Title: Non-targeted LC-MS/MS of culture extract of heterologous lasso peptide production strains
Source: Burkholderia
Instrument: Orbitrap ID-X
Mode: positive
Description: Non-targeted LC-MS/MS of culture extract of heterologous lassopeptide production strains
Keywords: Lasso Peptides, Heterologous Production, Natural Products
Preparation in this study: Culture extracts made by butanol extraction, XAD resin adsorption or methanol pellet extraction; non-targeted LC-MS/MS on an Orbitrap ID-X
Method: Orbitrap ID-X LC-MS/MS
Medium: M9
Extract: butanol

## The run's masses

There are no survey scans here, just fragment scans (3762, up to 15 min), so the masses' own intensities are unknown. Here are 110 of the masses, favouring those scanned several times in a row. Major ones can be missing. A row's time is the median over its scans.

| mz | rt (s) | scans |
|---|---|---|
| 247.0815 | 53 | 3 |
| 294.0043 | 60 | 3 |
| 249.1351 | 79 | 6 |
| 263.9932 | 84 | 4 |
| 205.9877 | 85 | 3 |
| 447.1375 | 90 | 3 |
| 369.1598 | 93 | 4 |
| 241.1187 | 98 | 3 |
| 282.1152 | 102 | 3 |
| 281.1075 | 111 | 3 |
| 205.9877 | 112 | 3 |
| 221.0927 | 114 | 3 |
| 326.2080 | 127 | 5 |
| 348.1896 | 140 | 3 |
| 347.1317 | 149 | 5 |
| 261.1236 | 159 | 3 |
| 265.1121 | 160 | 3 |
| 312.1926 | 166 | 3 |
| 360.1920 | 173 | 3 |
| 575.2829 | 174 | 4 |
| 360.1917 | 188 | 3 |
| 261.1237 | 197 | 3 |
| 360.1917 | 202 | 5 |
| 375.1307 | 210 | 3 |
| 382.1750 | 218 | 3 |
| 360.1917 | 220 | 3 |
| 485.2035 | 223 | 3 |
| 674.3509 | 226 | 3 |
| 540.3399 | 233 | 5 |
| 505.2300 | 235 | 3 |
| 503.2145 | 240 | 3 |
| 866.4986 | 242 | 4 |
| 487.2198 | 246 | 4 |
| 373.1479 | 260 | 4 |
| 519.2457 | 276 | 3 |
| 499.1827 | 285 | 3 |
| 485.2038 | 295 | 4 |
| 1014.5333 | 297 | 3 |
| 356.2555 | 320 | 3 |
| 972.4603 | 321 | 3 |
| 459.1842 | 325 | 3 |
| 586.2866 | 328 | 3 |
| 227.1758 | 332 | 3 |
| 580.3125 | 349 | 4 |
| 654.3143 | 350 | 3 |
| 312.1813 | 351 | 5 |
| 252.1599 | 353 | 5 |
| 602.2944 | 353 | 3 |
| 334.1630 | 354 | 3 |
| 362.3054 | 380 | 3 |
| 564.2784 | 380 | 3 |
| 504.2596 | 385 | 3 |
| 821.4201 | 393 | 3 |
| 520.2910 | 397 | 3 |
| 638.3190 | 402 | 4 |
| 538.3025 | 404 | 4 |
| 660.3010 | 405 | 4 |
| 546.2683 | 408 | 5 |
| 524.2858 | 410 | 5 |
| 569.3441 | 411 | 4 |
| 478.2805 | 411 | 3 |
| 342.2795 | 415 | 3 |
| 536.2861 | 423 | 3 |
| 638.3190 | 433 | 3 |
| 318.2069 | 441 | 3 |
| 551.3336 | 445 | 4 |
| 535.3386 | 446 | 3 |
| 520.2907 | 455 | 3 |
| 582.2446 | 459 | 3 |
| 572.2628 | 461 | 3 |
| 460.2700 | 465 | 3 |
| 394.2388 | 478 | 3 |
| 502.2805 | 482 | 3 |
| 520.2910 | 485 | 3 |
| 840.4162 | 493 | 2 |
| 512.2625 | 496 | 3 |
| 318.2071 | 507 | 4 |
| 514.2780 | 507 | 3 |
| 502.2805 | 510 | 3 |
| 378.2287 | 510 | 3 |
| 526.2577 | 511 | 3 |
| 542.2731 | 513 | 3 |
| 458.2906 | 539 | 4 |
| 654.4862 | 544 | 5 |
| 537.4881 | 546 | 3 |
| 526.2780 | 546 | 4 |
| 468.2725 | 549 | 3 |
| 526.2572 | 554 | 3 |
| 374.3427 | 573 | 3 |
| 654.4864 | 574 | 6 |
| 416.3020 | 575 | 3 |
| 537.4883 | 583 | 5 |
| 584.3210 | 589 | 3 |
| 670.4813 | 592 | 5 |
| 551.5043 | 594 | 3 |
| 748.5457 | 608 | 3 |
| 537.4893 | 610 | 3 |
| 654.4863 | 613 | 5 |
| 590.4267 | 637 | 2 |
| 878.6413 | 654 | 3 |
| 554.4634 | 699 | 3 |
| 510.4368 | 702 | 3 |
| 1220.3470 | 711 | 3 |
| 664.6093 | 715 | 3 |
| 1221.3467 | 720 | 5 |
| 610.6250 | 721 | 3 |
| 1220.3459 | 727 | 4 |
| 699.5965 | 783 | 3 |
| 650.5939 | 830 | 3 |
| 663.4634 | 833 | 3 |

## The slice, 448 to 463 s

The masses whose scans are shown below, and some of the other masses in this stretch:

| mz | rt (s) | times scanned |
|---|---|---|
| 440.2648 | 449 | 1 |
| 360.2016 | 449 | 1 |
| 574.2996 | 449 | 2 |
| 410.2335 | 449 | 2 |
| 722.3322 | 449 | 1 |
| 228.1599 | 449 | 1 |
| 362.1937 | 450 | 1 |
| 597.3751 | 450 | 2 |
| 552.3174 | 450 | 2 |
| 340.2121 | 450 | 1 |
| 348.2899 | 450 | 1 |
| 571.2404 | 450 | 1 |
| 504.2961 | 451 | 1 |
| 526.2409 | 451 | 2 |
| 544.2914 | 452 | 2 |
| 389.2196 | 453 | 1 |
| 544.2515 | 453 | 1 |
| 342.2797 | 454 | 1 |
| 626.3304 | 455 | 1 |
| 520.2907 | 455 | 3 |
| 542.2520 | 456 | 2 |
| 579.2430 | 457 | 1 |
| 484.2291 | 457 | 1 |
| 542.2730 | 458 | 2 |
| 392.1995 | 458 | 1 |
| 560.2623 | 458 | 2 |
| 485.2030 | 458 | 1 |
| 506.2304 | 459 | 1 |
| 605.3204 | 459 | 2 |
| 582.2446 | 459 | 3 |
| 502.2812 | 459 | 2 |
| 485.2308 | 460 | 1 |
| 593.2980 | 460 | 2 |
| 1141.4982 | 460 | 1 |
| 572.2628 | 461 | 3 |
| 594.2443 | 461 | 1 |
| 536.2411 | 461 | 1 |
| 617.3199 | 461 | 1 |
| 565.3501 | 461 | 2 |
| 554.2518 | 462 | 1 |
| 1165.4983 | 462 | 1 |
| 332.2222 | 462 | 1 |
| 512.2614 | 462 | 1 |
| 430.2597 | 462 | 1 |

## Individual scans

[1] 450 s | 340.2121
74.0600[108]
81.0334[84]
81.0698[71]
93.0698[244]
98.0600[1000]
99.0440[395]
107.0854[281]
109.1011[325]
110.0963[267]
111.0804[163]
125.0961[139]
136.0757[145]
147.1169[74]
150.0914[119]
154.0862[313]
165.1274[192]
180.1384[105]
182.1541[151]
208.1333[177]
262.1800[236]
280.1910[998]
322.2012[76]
Likely formula C18H29NO5 ([M+H]+, ion C18H30NO5+). Estimated probability 0.85.
Peak assignments:
322.2012 = C18H28NO4+ loss of H2O
280.1910 = C16H26NO3+ loss of C2H4O2
262.1800 = C16H24NO2+ loss of C2H6O3
208.1333 = C12H18NO2+ loss of C6H12O3
182.1541 = C11H20NO+ loss of C7H10O4
180.1384 = C11H18NO+ loss of C7H12O4
165.1274 = C11H17O+ loss of C7H13NO4
154.0862 = C8H12NO2+ loss of C10H18O3
150.0914 = C9H12NO+ loss of C9H18O4
147.1169 = C11H15+ loss of C7H15NO5
136.0757 = C8H10NO+
125.0961 = C8H13O+
111.0804 = C7H11O+
110.0963 = C7H12N+
109.1011 = C8H13+
107.0854 = C8H11+
99.0440 = C5H7O2+
98.0600 = C5H8NO+
93.0698 = C7H9+
81.0698 = C6H9+
81.0334 = C5H5O+
74.0600 = C3H8NO+

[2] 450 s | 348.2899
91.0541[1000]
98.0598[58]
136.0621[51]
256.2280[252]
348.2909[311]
Likely formula C22H38NO2 ([M]+, ion C22H38NO2+). Estimated probability 0.87.
Chance of each structure for C22H38NO2 [M]+:
C[N+](C)(CCCCCCCCCCCCC(=O)O)Cc1ccccc1 (in silico) 0.14
none of these 0.86
Peak assignments:
348.2909 = C22H38NO2+ (precursor)
256.2280 = C15H30NO2+ loss of C7H8
98.0598 = C5H8NO+
91.0541 = C7H7+

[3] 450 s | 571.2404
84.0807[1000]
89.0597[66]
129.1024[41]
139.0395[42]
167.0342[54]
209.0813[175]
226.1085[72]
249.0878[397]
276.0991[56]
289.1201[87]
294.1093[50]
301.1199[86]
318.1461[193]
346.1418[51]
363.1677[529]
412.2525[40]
Small ions: 89.0597 C4H9O2+, 84.0807 C5H10N+. No formula scored well. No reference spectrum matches.

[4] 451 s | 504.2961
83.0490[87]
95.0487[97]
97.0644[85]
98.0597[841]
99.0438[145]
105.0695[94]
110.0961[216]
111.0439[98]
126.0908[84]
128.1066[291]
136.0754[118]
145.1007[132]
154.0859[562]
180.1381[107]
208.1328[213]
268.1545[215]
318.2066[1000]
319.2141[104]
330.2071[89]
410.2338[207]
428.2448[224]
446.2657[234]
Best ion formula, uncertain: C28H42NO7+. Estimated probability 0.84.
Chance of each structure:
CC(=O)OC(C)C=CC(=O)NC1CC(C)C(CC=C(C)C=CC2OC3(CC3)CC3(CO3)C2O)OC1C as [M+H]+ 0.19
COC1(C)CC2(CO2)C(O)C(C=CC(C)=CCC2OC(C)C(NC(=O)C=CC(C)OC(C)=O)CC2C)O1 as [M+H-H2O]+ 0.17
Spliceostatin B, C=C1CC(C=CC(C)=CCC2OC(C)C(NC(=O)C=CC(C)OC(C)=O)CC2C)OC(CC(=O)O)C1 as [M+H]+ 0.16
none of these 0.48
Peak assignments:
446.2657 = C26H38O6+•
428.2448 = C25H34NO5+ loss of C3H8O2
410.2338 = C25H32NO4+
330.2071 = C20H28NO3+ loss of C8H14O4
319.2141 = C19H29NO3+•
318.2066 = C19H28NO3+ loss of C9H14O4
268.1545 = C14H22NO4+
208.1328 = C12H18NO2+
180.1381 = C11H18NO+
154.0859 = C8H12NO2+
145.1007 = C11H13+
136.0754 = C8H10NO+
128.1066 = C7H14NO+
126.0908 = C7H12NO+
111.0439 = C6H7O2+
110.0961 = C7H12N+
105.0695 = C8H9+
99.0438 = C5H7O2+
98.0597 = C5H8NO+
97.0644 = C6H9O+
95.0487 = C6H7O+
83.0490 = C5H7O+

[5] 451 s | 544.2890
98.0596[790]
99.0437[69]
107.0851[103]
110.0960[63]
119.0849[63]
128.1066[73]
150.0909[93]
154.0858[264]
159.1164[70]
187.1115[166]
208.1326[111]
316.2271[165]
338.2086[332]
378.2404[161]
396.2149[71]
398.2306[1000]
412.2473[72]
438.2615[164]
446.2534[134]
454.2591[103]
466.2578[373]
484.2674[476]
Tentatively CC(=O)OC(C)C=CC(=O)NC1CC(C)C(CC=C(C)C=CC2OC(C)(C)C(O)C3(CO3)C2O)OC1C or a related isomer (C28H43NO8, [M+Na]+). Estimated probability 0.51.
Peak assignments:
484.2674 = C26H39NNaO6+ loss of C2H4O2
454.2591 = C27H36NO5+
446.2534 = C25H36NO6+ loss of C3H7NaO2
438.2615 = C25H37NNaO4+ loss of C3H6O4
398.2306 = C22H33NNaO4+ loss of C6H10O4
396.2149 = C22H31NNaO4+ loss of C6H12O4
378.2404 = C23H33NNaO2+ loss of C5H10O6
338.2086 = C20H29NNaO2+
316.2271 = C20H30NO2+
208.1326 = C12H18NO2+
187.1115 = C13H15O+
159.1164 = C12H15+
154.0858 = C8H12NO2+
150.0909 = C9H12NO+
128.1066 = C7H14NO+
119.0849 = C9H11+
110.0960 = C7H12N+
107.0851 = C8H11+
99.0437 = C5H7O2+
98.0596 = C5H8NO+

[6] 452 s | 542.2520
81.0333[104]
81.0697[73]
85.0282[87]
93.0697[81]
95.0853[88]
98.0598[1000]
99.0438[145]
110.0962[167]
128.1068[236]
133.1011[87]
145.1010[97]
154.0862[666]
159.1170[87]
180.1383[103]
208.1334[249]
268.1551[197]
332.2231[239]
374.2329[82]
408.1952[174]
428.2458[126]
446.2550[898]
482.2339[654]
Likely formula C27H40ClNO8 ([M+H]+, ion C27H41ClNO8+). Estimated probability 0.76.
Peak assignments:
446.2550 = C25H36NO6+ loss of C2H5ClO2
408.1952 = C22H31ClNO4+ loss of C5H10O4
374.2329 = C22H32NO4+ loss of C5H9ClO4
332.2231 = C20H30NO3+
268.1551 = C14H22NO4+
208.1334 = C12H18NO2+
180.1383 = C11H18NO+
159.1170 = C12H15+
154.0862 = C8H12NO2+
145.1010 = C11H13+
133.1011 = C10H13+
128.1068 = C7H14NO+
110.0962 = C7H12N+
99.0438 = C5H7O2+
98.0598 = C5H8NO+
95.0853 = C7H11+
93.0697 = C7H9+
85.0282 = C4H5O2+
81.0697 = C6H9+
81.0333 = C5H5O+

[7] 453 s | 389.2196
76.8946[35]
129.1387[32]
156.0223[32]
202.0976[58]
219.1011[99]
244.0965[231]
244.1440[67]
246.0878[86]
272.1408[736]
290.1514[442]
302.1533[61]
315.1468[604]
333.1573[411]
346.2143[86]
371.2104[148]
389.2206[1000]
Neutral losses: HNCO to 346.2143, C4H8 to 333.1573. Formula candidates: C20H29N4O4+, score 0.15. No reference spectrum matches.

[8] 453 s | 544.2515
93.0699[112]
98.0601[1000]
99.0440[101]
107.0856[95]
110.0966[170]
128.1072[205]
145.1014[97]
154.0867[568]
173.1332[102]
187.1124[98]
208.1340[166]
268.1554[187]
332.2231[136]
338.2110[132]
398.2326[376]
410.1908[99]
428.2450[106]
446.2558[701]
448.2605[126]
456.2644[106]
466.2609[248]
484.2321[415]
Small ions: 154.0867 C8H12NO2+, 145.1014 C11H13+, 128.1072 C7H14NO+, 110.0966 C7H12N+, 107.0856 C8H11+, 99.0440 C5H7O2+, 98.0601 C5H8NO+, 93.0699 C7H9+. No formula scored well. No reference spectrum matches.

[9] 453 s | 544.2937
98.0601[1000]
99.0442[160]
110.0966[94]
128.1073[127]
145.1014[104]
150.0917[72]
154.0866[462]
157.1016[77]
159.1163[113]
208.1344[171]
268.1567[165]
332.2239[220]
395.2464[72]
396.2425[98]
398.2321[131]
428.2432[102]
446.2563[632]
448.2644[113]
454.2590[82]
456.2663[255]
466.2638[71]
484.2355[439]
Small ions: 159.1163 C12H15+, 157.1016 C12H13+, 154.0866 C8H12NO2+, 150.0917 C9H12NO+, 145.1014 C11H13+, 128.1073 C7H14NO+, 110.0966 C7H12N+, 99.0442 C5H7O2+, 98.0601 C5H8NO+. No formula scored well. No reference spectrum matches.

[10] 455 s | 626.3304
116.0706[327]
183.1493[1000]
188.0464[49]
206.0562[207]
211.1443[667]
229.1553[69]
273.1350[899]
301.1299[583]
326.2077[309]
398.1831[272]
Likely formula C31H43N7O7 ([M+H]+, ion C31H44N7O7+). Estimated probability 0.81.
Peak assignments:
398.1831 = C20H24N5O4+
301.1299 = C15H17N4O3+
273.1350 = C14H17N4O2+
229.1553 = C11H21N2O3+
211.1443 = C11H19N2O2+
206.0562 = C9H8N3O3+
183.1493 = C10H19N2O+
116.0706 = C5H10NO2+

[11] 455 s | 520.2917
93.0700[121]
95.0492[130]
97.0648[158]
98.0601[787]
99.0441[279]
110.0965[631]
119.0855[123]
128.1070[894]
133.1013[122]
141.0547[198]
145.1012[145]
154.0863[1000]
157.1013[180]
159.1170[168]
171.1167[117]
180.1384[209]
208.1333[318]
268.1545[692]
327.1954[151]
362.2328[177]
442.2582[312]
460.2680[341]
Likely formula C28H41NO8 ([M+H]+, ion C28H42NO8+). Estimated probability 0.85.
Chance of each structure:
Thailanstatin D, CC(=O)OC(C)C=CC(=O)NC1CC(C)C(CC=C(C)C=CC2CC3(CO3)CC(CC(=O)O)O2)OC1C as [M+H]+ 0.20
CC(=O)OC(C)C=CC(=O)NC1CC(C)C(CC=C(C)C=CC2OC(CC(=O)O)CC(CO)C2O)OC1C as [M+H-H2O]+ 0.04
CC(=O)OC(C)C=CC(=O)NC1CC(C)C(CC=C(C)C=CC2OC(CC=O)CC3(CO3)C2O)OC1C as [M+H]+ 0.04
none of these 0.72
Peak assignments:
460.2680 = C26H38NO6+ loss of C2H4O2
442.2582 = C26H36NO5+ loss of C2H6O3
362.2328 = C21H32NO4+ loss of C7H10O4
327.1954 = C21H27O3+ loss of C7H15NO5
268.1545 = C14H22NO4+
208.1333 = C12H18NO2+
180.1384 = C11H18NO+
171.1167 = C13H15+
159.1170 = C12H15+
157.1013 = C12H13+
154.0863 = C8H12NO2+
145.1012 = C11H13+
141.0547 = C7H9O3+
133.1013 = C10H13+
128.1070 = C7H14NO+
119.0855 = C9H11+
110.0965 = C7H12N+
99.0441 = C5H7O2+
98.0601 = C5H8NO+
97.0648 = C6H9O+
95.0492 = C6H7O+
93.0700 = C7H9+

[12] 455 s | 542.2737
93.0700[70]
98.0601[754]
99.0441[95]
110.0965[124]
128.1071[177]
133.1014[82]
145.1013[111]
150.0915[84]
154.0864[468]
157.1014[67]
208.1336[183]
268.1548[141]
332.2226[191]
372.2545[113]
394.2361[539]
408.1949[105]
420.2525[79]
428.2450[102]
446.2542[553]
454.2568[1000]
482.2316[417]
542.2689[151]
Appears at about the same time as scan 11, and the two masses fit one molecule, C28H41NO8, as [M+H]+ there and [M+Na]+ here. That would make the ion C28H41NNaO8+.
Peak assignments:
542.2689 = C28H41NNaO8+ (precursor)
454.2568 = C25H37NNaO5+ loss of C3H4O3
446.2542 = C25H36NO6+ loss of C3H5NaO2
394.2361 = C23H33NNaO3+ loss of C5H8O5
372.2545 = C23H34NO3+ loss of C5H7NaO5
332.2226 = C20H30NO3+
268.1548 = C14H22NO4+
208.1336 = C12H18NO2+
157.1014 = C12H13+
154.0864 = C8H12NO2+
150.0915 = C9H12NO+
145.1013 = C11H13+
133.1014 = C10H13+
128.1071 = C7H14NO+
110.0965 = C7H12N+
99.0441 = C5H7O2+
98.0601 = C5H8NO+
93.0700 = C7H9+

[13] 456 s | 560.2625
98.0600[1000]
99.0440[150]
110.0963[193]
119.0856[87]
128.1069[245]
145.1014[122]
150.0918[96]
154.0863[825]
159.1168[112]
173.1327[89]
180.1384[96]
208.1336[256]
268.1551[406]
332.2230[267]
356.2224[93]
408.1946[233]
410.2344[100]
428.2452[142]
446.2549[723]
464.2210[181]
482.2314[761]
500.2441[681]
Likely formula C27H42ClNO9 ([M+H]+, ion C27H43ClNO9+). Estimated probability 0.85. Class: Fatty Acyls.
Chance of each structure for C27H42ClNO9 [M+H]+:
CC(=O)OC(C)C=CC(=O)NC1CC(C)C(CC=C(C)C=CC2OC(C)(O)C(O)C(O)(CCl)C2O)OC1C (in silico) 0.10
none of these 0.90
Peak assignments:
482.2314 = C25H37ClNO6+ loss of C2H6O3
464.2210 = C25H35ClNO5+
446.2549 = C25H36NO6+
408.1946 = C22H31ClNO4+ loss of C5H12O5
332.2230 = C20H30NO3+
268.1551 = C14H22NO4+
208.1336 = C12H18NO2+
180.1384 = C11H18NO+
173.1327 = C13H17+
159.1168 = C12H15+
154.0863 = C8H12NO2+
150.0918 = C9H12NO+
145.1014 = C11H13+
128.1069 = C7H14NO+
119.0856 = C9H11+
110.0963 = C7H12N+
99.0440 = C5H7O2+
98.0600 = C5H8NO+

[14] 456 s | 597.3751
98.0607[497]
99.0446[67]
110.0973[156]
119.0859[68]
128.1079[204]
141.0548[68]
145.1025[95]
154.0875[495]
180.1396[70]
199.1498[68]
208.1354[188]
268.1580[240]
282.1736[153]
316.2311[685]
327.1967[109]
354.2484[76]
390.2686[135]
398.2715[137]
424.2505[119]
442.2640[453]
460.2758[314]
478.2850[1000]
Small ions: 141.0548 C7H9O3+, 119.0859 C9H11+, 99.0446 C5H7O2+. No formula scored well. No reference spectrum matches.

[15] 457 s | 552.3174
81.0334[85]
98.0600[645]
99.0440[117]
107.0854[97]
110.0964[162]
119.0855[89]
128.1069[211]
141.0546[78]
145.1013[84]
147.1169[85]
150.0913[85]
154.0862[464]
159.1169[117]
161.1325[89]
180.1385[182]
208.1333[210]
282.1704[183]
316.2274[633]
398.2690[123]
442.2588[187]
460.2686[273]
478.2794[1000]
Likely formula C29H45NO9 ([M+H]+, ion C29H46NO9+). Estimated probability 0.83.
Peak assignments:
478.2794 = C26H40NO7+ loss of C3H6O2
460.2686 = C26H38NO6+ loss of C3H8O3
442.2588 = C26H36NO5+
398.2690 = C25H36NO3+ loss of C4H10O6
316.2274 = C20H30NO2+
282.1704 = C15H24NO4+
208.1333 = C12H18NO2+
180.1385 = C11H18NO+
161.1325 = C12H17+
159.1169 = C12H15+
154.0862 = C8H12NO2+
150.0913 = C9H12NO+
147.1169 = C11H15+
145.1013 = C11H13+
141.0546 = C7H9O3+
128.1069 = C7H14NO+
119.0855 = C9H11+
110.0964 = C7H12N+
107.0854 = C8H11+
99.0440 = C5H7O2+
98.0600 = C5H8NO+
81.0334 = C5H5O+

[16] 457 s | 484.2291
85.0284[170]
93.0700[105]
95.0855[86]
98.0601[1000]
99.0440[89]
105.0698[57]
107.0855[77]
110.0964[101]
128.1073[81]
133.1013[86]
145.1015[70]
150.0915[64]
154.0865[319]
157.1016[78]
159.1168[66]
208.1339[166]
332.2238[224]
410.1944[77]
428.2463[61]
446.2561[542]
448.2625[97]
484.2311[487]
Small ions: 159.1168 C12H15+, 157.1016 C12H13+, 154.0865 C8H12NO2+, 150.0915 C9H12NO+, 145.1015 C11H13+, 133.1013 C10H13+, 128.1073 C7H14NO+, 110.0964 C7H12N+, 107.0855 C8H11+, 105.0698 C8H9+, 99.0440 C5H7O2+, 98.0601 C5H8NO+, 95.0855 C7H11+, 93.0700 C7H9+, 85.0284 C4H5O2+. No formula scored well. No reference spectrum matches.

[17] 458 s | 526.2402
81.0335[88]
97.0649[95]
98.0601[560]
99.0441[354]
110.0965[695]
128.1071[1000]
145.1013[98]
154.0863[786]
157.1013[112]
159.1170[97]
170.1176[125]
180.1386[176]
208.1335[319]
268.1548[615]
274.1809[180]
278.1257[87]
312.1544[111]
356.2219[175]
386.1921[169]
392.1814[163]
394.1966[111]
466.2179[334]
Neutral losses: C2H4O2 to 466.2179, C5H8O4 to 394.1966. Small ions: 170.1176 C9H16NO2+, 159.1170 C12H15+, 157.1013 C12H13+, 154.0863 C8H12NO2+, 145.1013 C11H13+, 128.1071 C7H14NO+, 110.0965 C7H12N+, 99.0441 C5H7O2+, 98.0601 C5H8NO+, 97.0649 C6H9O+, 81.0335 C5H5O+. Formula candidates: C24H36N3O10+, score 0.15. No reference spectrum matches.

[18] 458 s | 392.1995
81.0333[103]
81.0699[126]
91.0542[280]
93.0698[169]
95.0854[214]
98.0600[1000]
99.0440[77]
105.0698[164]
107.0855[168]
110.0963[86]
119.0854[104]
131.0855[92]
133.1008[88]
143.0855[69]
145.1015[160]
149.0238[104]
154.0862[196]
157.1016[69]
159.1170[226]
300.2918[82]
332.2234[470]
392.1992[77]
Small ions: 159.1170 C12H15+, 157.1016 C12H13+, 154.0862 C8H12NO2+, 145.1015 C11H13+, 143.0855 C11H11+, 133.1008 C10H13+, 131.0855 C10H11+, 119.0854 C9H11+, 110.0963 C7H12N+, 107.0855 C8H11+, 105.0698 C8H9+, 99.0440 C5H7O2+, 98.0600 C5H8NO+, 95.0854 C7H11+, 93.0698 C7H9+, 91.0542 C7H7+, 81.0699 C6H9+, 81.0333 C5H5O+. No formula scored well. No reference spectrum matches.

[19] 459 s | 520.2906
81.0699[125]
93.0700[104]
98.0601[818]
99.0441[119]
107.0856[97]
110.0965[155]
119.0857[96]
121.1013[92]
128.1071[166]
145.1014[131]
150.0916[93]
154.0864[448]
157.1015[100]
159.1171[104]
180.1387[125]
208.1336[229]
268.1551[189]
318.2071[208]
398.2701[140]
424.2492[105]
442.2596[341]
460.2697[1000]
Likely formula C28H41NO8 ([M+H]+, ion C28H42NO8+). Estimated probability 0.86.
Chance of each structure:
Thailanstatin D, CC(=O)OC(C)C=CC(=O)NC1CC(C)C(CC=C(C)C=CC2CC3(CO3)CC(CC(=O)O)O2)OC1C as [M+H]+ 0.20
CC(=O)OC(C)C=CC(=O)NC1CC(C)C(CC=C(C)C=CC2OC(CC(=O)O)CC(CO)C2O)OC1C as [M+H-H2O]+ 0.04
CC(=O)OC(C)C=CC(=O)NC1CC(C)C(CC=C(C)C=CC2OC(CC=O)CC3(CO3)C2O)OC1C as [M+H]+ 0.04
none of these 0.72
Peak assignments:
460.2697 = C26H38NO6+ loss of C2H4O2
442.2596 = C26H36NO5+ loss of C2H6O3
424.2492 = C26H34NO4+
398.2701 = C25H36NO3+ loss of C3H6O5
318.2071 = C19H28NO3+
268.1551 = C14H22NO4+
208.1336 = C12H18NO2+
180.1387 = C11H18NO+
159.1171 = C12H15+
157.1015 = C12H13+
154.0864 = C8H12NO2+
150.0916 = C9H12NO+
145.1014 = C11H13+
128.1071 = C7H14NO+
121.1013 = C9H13+
119.0857 = C9H11+
110.0965 = C7H12N+
107.0856 = C8H11+
99.0441 = C5H7O2+
98.0601 = C5H8NO+
93.0700 = C7H9+
81.0699 = C6H9+

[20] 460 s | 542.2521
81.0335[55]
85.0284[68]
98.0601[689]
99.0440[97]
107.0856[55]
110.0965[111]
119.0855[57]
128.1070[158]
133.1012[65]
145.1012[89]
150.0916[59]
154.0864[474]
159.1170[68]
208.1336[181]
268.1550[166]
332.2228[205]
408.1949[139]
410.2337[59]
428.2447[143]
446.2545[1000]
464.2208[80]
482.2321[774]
Comes out with scan 13, and together they fit one molecule, C27H42ClNO9, as [M+H]+ there and [M+H-H2O]+ here. That would make the ion C27H41ClNO8+.
Peak assignments:
482.2321 = C25H37ClNO6+ loss of C2H4O2
464.2208 = C25H35ClNO5+ loss of C2H6O3
446.2545 = C25H36NO6+ loss of C2H5ClO2
428.2447 = C25H34NO5+
410.2337 = C25H32NO4+
408.1949 = C22H31ClNO4+ loss of C5H10O4
332.2228 = C20H30NO3+
268.1550 = C14H22NO4+
208.1336 = C12H18NO2+
159.1170 = C12H15+
154.0864 = C8H12NO2+
150.0916 = C9H12NO+
145.1012 = C11H13+
133.1012 = C10H13+
128.1070 = C7H14NO+
119.0855 = C9H11+
110.0965 = C7H12N+
107.0856 = C8H11+
99.0440 = C5H7O2+
98.0601 = C5H8NO+
85.0284 = C4H5O2+
81.0335 = C5H5O+

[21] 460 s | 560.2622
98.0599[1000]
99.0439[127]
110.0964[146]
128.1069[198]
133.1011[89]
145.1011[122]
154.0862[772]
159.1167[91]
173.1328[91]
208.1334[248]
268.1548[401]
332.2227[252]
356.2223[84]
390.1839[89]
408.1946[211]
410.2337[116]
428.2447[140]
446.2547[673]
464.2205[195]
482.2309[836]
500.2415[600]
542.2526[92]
Likely formula C27H42ClNO9 ([M+H]+, ion C27H43ClNO9+). Estimated probability 0.85. Class: Fatty Acyls.
Chance of each structure for C27H42ClNO9 [M+H]+:
CC(=O)OC(C)C=CC(=O)NC1CC(C)C(CC=C(C)C=CC2OC(C)(O)C(O)C(O)(CCl)C2O)OC1C (in silico) 0.10
none of these 0.90
Peak assignments:
542.2526 = C27H41ClNO8+ loss of H2O
500.2415 = C25H39ClNO7+ loss of C2H4O2
482.2309 = C25H37ClNO6+ loss of C2H6O3
464.2205 = C25H35ClNO5+
446.2547 = C25H36NO6+
428.2447 = C25H34NO5+
410.2337 = C25H32NO4+
408.1946 = C22H31ClNO4+ loss of C5H12O5
332.2227 = C20H30NO3+
268.1548 = C14H22NO4+
208.1334 = C12H18NO2+
173.1328 = C13H17+
159.1167 = C12H15+
154.0862 = C8H12NO2+
145.1011 = C11H13+
133.1011 = C10H13+
128.1069 = C7H14NO+
110.0964 = C7H12N+
99.0439 = C5H7O2+
98.0599 = C5H8NO+

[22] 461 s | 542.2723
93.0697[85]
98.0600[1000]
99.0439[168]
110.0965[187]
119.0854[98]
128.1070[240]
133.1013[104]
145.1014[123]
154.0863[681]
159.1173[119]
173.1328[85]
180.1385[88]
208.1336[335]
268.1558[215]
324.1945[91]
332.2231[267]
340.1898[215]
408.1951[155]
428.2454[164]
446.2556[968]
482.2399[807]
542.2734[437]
Comes out with scan 11, and together they fit one molecule, C28H41NO8, as [M+H]+ there and [M+Na]+ here. The ion is then C28H41NNaO8+.
Peak assignments:
542.2734 = C28H41NNaO8+ (precursor)
340.1898 = C21H26NO3+
332.2231 = C20H30NO3+
324.1945 = C19H27NNaO2+
208.1336 = C12H18NO2+
180.1385 = C11H18NO+
173.1328 = C13H17+
159.1173 = C12H15+
154.0863 = C8H12NO2+
145.1014 = C11H13+
133.1013 = C10H13+
128.1070 = C7H14NO+
119.0854 = C9H11+
110.0965 = C7H12N+
99.0439 = C5H7O2+
98.0600 = C5H8NO+
93.0697 = C7H9+

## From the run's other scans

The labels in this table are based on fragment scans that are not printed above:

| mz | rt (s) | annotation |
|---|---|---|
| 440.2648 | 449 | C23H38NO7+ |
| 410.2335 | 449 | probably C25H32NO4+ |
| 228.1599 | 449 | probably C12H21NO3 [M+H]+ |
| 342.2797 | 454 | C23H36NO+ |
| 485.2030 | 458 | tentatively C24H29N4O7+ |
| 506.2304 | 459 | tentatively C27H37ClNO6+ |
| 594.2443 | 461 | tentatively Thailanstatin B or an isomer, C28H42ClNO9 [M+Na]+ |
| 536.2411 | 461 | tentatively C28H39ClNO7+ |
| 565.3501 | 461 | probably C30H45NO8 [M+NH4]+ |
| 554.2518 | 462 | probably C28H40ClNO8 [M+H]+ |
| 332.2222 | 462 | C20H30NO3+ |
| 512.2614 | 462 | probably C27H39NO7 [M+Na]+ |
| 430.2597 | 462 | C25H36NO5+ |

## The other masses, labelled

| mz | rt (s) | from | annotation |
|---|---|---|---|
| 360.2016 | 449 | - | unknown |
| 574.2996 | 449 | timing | probably [M+Na]+ of the molecule that gives 552.3174 (C29H45NO9) |
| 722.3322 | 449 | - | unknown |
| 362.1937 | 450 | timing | probably [M+Na]+ of the molecule that gives 340.2121 (C18H29NO5) |
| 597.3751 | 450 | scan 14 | unknown |
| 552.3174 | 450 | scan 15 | probably C29H45NO9 [M+H]+ |
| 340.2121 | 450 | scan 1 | probably C18H29NO5 [M+H]+ |
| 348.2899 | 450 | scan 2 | probably C22H38NO2 [M]+ |
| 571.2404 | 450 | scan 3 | unknown |
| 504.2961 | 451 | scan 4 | tentatively C28H42NO7+ |
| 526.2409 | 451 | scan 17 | unknown |
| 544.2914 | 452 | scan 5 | tentatively CC(=O)OC(C)C=CC(=O)NC1CC(C)C(CC=C(C)C=CC2OC(C)(C)C(O)C3(CO3)C2O)OC1C or an isomer, C28H43NO8 [M+Na]+ |
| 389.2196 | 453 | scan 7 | unknown |
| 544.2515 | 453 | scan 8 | unknown |
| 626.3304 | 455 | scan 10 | probably C31H43N7O7 [M+H]+ |
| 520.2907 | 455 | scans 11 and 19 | probably C28H41NO8 [M+H]+ |
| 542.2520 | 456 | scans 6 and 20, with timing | probably [M+H-H2O]+ of the molecule that gives 560.2623 (C27H42ClNO9) |
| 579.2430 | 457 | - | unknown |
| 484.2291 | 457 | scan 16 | unknown |
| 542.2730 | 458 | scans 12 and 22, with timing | probably [M+Na]+ of the molecule that gives 520.2907 (C28H41NO8) |
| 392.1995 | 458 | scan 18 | unknown |
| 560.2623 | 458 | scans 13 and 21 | probably C27H42ClNO9 [M+H]+ |
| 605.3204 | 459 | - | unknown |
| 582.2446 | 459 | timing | probably [M+Na]+ of the molecule that gives 560.2623 (C27H42ClNO9) |
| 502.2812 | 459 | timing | probably [M+H-H2O]+ of the molecule that gives 520.2907 (C28H41NO8) |
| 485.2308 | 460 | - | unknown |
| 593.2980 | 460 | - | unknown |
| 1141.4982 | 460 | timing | probably [2M+Na]+ of the molecule that gives 560.2623 (C27H42ClNO9) |
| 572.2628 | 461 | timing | probably [M+H]+ of the molecule that gives 594.2443 (tentatively Thailanstatin B or an isomer) |
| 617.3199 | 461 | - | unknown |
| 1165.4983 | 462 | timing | probably [2M+Na]+ of the molecule that gives 594.2443 (tentatively Thailanstatin B or an isomer) |

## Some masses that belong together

- At 450 s, 2 masses probably come from one molecule, C29H45NO9: 552.3174 [M+H]+ and 574.2996 [M+Na]+.
- At 450 s, 2 masses probably come from one molecule, C18H29NO5: 340.2121 [M+H]+ and 362.1937 [M+Na]+.
- At 455 s, 3 masses probably come from one molecule, C28H41NO8: 520.2907 [M+H]+, 542.2730 [M+Na]+ and 502.2812 [M+H-H2O]+.
- At 458 s, 4 masses probably come from one molecule, C27H42ClNO9: 560.2623 [M+H]+, 582.2446 [M+Na]+, 542.2520 [M+H-H2O]+ and 1141.4982 [2M+Na]+.
- At 461 s, 3 masses probably come from one molecule, tentatively Thailanstatin B or an isomer (C28H42ClNO9): 594.2443 [M+Na]+, 572.2628 [M+H]+ and 1165.4983 [2M+Na]+.